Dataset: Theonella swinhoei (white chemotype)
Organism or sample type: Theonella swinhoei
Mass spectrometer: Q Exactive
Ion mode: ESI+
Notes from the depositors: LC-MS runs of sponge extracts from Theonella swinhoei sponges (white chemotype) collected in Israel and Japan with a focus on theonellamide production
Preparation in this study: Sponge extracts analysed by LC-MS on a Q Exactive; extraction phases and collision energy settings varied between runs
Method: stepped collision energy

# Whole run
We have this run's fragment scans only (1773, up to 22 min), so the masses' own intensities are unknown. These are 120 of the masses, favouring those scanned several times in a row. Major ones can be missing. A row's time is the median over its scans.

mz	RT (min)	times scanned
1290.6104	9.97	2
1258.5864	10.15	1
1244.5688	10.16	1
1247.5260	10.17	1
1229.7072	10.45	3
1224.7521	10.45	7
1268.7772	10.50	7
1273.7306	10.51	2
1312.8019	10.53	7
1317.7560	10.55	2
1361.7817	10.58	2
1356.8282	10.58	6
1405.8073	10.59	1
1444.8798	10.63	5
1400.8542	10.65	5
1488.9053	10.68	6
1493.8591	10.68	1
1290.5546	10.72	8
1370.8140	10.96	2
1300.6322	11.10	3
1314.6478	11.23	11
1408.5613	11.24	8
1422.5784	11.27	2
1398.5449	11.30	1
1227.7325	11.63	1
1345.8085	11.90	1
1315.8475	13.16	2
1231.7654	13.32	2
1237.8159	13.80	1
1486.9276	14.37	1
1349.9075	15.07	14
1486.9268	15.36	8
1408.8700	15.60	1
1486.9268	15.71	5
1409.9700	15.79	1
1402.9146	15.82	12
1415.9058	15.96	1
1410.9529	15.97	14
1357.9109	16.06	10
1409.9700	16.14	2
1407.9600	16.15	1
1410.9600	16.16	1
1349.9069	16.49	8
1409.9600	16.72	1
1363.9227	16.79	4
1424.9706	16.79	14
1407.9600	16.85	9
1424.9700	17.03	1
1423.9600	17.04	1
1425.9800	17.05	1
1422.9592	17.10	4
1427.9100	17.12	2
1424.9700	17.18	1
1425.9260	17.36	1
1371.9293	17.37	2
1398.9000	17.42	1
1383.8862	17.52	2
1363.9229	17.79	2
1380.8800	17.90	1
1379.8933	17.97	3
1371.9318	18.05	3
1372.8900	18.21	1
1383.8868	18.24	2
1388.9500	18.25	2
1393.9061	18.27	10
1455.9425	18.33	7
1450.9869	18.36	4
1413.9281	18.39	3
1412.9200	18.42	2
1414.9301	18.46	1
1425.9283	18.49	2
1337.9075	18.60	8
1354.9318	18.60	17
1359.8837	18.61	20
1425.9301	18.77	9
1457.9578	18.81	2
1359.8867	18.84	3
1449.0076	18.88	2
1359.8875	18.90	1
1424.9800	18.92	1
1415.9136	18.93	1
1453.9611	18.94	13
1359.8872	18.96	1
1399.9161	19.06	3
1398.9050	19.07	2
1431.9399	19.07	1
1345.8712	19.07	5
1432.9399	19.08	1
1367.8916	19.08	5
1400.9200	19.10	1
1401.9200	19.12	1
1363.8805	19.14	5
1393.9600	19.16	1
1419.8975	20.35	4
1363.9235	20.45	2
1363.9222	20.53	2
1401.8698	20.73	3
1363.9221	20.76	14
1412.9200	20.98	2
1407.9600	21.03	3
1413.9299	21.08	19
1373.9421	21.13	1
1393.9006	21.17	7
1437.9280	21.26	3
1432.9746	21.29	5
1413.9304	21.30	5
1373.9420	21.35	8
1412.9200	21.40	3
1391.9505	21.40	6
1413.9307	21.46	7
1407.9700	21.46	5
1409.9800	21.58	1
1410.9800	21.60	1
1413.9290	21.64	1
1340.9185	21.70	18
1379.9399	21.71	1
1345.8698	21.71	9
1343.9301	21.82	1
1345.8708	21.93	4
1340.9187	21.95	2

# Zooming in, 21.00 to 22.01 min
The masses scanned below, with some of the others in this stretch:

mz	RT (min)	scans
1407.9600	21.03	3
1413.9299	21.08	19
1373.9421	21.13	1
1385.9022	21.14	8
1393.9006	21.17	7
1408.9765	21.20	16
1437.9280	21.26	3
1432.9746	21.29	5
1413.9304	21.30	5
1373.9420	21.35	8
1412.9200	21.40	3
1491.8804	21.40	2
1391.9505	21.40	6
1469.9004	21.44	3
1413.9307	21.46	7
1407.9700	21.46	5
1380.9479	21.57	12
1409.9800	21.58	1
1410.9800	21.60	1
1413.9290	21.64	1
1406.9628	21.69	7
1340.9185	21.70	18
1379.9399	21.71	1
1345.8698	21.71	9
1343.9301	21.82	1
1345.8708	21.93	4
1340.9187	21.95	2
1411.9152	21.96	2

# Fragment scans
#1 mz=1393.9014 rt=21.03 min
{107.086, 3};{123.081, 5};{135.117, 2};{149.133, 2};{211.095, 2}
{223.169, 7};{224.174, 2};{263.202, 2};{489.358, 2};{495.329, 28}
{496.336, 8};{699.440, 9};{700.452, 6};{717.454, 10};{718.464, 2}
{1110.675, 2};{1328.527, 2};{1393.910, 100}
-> Small ions: 107.086 C8H11+.

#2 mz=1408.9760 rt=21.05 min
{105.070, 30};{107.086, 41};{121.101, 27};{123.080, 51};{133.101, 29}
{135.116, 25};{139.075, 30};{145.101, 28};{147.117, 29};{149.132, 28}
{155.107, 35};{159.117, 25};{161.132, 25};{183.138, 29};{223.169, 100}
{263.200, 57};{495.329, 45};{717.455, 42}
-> Ion formula probably C78H138NO20+.
Annotated peaks: 105.070 = C8H9+; 107.086 = C8H11+; 139.075 = C8H11O2+
Possible structures for C78H134O20 [M+NH4]+ (probability): COC1CC(C)OC(CCC(C)C(O)C(C)C2OC(=O)C=CC(C)=CCC(O)CC3CCCC(CC(OC)C(C)C(O)CC(O)C(C)C(C(C)C(O)C(C)CCC4CC(OC)CC(C)O4)OC(=O)C=CC(C)=CCC(O)CC4C=CCC(CC(OC)C(C)C(O)CC(O)C2C)O4)O3)C1: 0.18; not listed: 0.82

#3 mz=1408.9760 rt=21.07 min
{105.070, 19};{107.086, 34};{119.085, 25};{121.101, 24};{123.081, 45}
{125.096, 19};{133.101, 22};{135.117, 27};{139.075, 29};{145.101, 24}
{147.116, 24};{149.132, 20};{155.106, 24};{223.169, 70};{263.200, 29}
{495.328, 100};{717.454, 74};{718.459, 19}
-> C78H136NO20+; most likely C78H132O20 as [M+NH4]+. No structure assigned. What was isolated is the M+2 isotope of that ion.

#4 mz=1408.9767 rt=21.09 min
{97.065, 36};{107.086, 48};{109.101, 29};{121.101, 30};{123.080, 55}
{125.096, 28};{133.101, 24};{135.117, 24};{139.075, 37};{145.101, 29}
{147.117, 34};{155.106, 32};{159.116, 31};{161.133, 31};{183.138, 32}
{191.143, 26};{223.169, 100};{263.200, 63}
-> Ion formula probably C78H138NO20+.
Annotated peaks: 97.065 = C6H9O+; 107.086 = C8H11+; 109.101 = C8H13+; 139.075 = C8H11O2+
Possible structures for C78H134O20 [M+NH4]+ (probability): COC1CC(C)OC(CCC(C)C(O)C(C)C2OC(=O)C=CC(C)=CCC(O)CC3CCCC(CC(OC)C(C)C(O)CC(O)C(C)C(C(C)C(O)C(C)CCC4CC(OC)CC(C)O4)OC(=O)C=CC(C)=CCC(O)CC4C=CCC(CC(OC)C(C)C(O)CC(O)C2C)O4)O3)C1: 0.18; not listed: 0.82

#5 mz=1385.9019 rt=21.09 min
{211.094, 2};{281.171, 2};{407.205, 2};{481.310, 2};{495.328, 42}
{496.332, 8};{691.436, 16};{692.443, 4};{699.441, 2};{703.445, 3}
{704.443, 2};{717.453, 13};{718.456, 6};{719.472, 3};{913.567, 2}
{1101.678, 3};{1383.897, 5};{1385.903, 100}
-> Ion formula probably C76H130NaO20+. This scan alone may not settle the call.

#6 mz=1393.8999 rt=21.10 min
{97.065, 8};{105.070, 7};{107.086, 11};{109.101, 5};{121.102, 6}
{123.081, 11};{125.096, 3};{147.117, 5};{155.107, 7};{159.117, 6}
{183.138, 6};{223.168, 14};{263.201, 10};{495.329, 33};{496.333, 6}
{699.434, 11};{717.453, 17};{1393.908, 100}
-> Small ions: 109.101 C8H13+, 107.086 C8H11+, 105.070 C8H9+, 97.065 C6H9O+.

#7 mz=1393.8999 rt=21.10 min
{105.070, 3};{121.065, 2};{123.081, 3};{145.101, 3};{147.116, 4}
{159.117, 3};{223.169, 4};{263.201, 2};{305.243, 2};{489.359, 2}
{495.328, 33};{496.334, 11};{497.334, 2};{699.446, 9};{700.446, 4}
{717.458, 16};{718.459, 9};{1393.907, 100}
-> Small ions: 105.070 C8H9+.

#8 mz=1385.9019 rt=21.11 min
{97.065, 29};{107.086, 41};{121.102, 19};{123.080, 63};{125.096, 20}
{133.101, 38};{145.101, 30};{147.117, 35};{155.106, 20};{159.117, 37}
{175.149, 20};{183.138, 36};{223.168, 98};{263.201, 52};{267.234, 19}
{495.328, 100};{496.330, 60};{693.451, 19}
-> C76H130NaO20+; most likely C76H130O20 as [M+Na]+. No structure assigned. This ion alone may not settle the call.
Annotated peaks: 97.065 = C6H9O+; 107.086 = C8H11+

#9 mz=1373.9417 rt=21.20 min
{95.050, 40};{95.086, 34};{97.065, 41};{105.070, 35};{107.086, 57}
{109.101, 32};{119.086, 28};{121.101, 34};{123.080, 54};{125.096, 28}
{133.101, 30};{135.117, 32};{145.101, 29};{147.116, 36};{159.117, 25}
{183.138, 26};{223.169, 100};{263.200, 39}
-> Ion formula probably C78H133O19+.
Annotated peaks: 95.050 = C6H7O+; 95.086 = C7H11+; 97.065 = C6H9O+; 105.070 = C8H9+; 107.086 = C8H11+; 109.101 = C8H13+; 119.086 = C9H11+
Possible structures for C78H134O20 [M+H-H2O]+ (probability): COC1CC(C)OC(CCC(C)C(O)C(C)C2OC(=O)C=CC(C)=CCC(O)CC3CCCC(CC(OC)C(C)C(O)CC(O)C(C)C(C(C)C(O)C(C)CCC4CC(OC)CC(C)O4)OC(=O)C=CC(C)=CCC(O)CC4C=CCC(CC(OC)C(C)C(O)CC(O)C2C)O4)O3)C1: 0.16; not listed: 0.84

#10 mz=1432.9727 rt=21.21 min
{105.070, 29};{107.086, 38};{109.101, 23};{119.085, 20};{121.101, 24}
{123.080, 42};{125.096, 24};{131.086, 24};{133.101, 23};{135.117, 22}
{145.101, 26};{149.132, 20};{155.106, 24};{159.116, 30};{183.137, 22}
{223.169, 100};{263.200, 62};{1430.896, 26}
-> Ion formula probably C80H138NO20+. This ion alone may not settle the call.

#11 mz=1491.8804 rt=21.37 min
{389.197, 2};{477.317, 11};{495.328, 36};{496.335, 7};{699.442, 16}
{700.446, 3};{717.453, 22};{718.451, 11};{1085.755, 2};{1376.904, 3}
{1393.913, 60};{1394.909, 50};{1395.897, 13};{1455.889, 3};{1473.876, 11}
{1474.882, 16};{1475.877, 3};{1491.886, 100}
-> Precursor loses H2O to 1473.876, H3PO4 to 1393.913.

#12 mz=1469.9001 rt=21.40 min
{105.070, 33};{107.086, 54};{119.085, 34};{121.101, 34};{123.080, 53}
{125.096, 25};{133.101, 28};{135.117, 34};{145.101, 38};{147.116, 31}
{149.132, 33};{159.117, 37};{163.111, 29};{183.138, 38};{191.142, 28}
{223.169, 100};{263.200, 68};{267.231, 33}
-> Small ions: 107.086 C8H11+, 105.070 C8H9+.

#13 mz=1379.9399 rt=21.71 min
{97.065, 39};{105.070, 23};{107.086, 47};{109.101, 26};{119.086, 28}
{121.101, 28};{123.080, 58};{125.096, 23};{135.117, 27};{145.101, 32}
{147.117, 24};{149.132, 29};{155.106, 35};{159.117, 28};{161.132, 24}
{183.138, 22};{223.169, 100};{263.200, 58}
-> Small ions: 119.086 C9H11+, 109.101 C8H13+, 107.086 C8H11+, 105.070 C8H9+, 97.065 C6H9O+.

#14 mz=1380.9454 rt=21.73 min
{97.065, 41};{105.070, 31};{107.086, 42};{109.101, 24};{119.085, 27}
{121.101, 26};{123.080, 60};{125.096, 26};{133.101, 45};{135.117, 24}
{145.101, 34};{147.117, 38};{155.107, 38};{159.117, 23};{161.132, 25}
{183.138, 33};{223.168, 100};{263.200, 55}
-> Ion formula probably C76H134NO20+.
Annotated peaks: 97.065 = C6H9O+; 105.070 = C8H9+; 107.086 = C8H11+; 109.101 = C8H13+; 119.085 = C9H11+

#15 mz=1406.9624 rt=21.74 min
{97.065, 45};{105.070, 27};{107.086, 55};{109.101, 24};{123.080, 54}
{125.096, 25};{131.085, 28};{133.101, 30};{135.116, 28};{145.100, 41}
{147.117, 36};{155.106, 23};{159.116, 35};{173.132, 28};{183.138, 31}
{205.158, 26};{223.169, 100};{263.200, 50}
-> Ion formula probably C78H136NO20+.
Annotated peaks: 97.065 = C6H9O+; 105.070 = C8H9+; 107.086 = C8H11+; 109.101 = C8H13+

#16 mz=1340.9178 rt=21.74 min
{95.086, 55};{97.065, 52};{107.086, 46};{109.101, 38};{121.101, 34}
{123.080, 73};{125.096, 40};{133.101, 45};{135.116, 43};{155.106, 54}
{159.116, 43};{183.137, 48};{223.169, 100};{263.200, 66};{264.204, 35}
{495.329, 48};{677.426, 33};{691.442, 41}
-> C73H130NO20+; most likely C73H126O20 as [M+NH4]+. No structure assigned. This ion alone may not settle the call.
Annotated peaks: 95.086 = C7H11+; 97.065 = C6H9O+; 107.086 = C8H11+; 109.101 = C8H13+

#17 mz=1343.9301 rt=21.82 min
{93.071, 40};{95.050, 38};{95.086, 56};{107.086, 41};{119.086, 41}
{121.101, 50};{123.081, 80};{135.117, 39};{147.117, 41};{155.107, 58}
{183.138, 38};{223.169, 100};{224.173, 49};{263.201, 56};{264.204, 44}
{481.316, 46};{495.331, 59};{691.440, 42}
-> Small ions: 119.086 C9H11+, 107.086 C8H11+, 95.086 C7H11+, 95.050 C6H7O+, 93.071 C7H9+.

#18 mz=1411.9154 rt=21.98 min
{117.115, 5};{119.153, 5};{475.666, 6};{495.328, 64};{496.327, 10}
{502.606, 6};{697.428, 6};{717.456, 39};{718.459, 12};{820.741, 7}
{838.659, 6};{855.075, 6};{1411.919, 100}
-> Ion formula probably C78H132NaO20+.

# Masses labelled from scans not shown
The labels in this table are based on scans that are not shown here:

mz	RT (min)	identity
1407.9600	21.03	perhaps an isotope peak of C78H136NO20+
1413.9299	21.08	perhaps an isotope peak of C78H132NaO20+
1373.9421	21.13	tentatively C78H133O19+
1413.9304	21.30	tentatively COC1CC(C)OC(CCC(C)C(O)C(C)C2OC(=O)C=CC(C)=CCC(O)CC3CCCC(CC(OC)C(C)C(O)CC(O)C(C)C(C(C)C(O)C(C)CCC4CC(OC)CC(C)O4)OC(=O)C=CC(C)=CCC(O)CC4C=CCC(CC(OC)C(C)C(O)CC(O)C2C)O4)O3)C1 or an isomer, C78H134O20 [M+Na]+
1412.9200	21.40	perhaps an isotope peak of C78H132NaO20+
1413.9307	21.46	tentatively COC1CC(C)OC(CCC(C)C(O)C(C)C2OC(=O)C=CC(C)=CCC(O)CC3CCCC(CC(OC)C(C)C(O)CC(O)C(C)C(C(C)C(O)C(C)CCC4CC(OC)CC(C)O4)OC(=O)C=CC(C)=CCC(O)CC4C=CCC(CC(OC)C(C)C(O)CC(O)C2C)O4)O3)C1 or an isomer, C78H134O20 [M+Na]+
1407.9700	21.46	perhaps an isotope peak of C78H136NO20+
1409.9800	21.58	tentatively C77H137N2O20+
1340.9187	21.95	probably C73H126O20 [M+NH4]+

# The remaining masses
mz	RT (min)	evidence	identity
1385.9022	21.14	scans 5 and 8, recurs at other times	probably C76H130O20 [M+Na]+ (perhaps background, or a peak's tail)
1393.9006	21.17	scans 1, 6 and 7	not assigned
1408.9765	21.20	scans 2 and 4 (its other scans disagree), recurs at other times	tentatively C78H138NO20+ (perhaps background, or a peak's tail)
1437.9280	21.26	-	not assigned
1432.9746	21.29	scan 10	tentatively C80H138NO20+
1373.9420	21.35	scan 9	tentatively C78H133O19+
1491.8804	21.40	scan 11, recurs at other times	not assigned (perhaps background, or a peak's tail)
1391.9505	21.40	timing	probably [M+H]+ of the molecule that gives 1413.9307 (C78H134O20)
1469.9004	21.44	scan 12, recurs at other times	not assigned (perhaps background, or a peak's tail)
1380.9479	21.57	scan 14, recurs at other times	tentatively C76H134NO20+ (perhaps background, or a peak's tail)
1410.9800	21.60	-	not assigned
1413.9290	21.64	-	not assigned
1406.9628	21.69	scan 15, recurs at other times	tentatively C78H136NO20+ (perhaps background, or a peak's tail)
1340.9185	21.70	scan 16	probably C73H126O20 [M+NH4]+
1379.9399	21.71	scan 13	not assigned
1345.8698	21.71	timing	probably [M+Na]+ of the molecule that gives 1340.9185 (C73H126O20)
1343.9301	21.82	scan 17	not assigned
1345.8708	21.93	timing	probably [M+Na]+ of the molecule that gives 1340.9187 (C73H126O20)
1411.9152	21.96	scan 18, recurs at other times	tentatively C78H132NaO20+ (perhaps background, or a peak's tail)

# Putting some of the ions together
- At 21.46 min, 2 masses probably come from one molecule, tentatively COC1CC(C)OC(CCC(C)C(O)C(C)C2OC(=O)C=CC(C)=CCC(O)CC3CCCC(CC(OC)C(C)C(O)CC(O)C(C)C(C(C)C(O)C(C)CCC4CC(OC)CC(C)O4)OC(=O)C=CC(C)=CCC(O)CC4C=CCC(CC(OC)C(C)C(O)CC(O)C2C)O4)O3)C1 or an isomer (C78H134O20): 1413.9307 [M+Na]+ and 1391.9505 [M+H]+.
- At 21.70 min, 2 masses probably come from one molecule, C73H126O20: 1340.9185 [M+NH4]+ and 1345.8698 [M+Na]+.
- At 21.95 min, 2 masses probably come from one molecule, C73H126O20: 1340.9187 [M+NH4]+ and 1345.8708 [M+Na]+.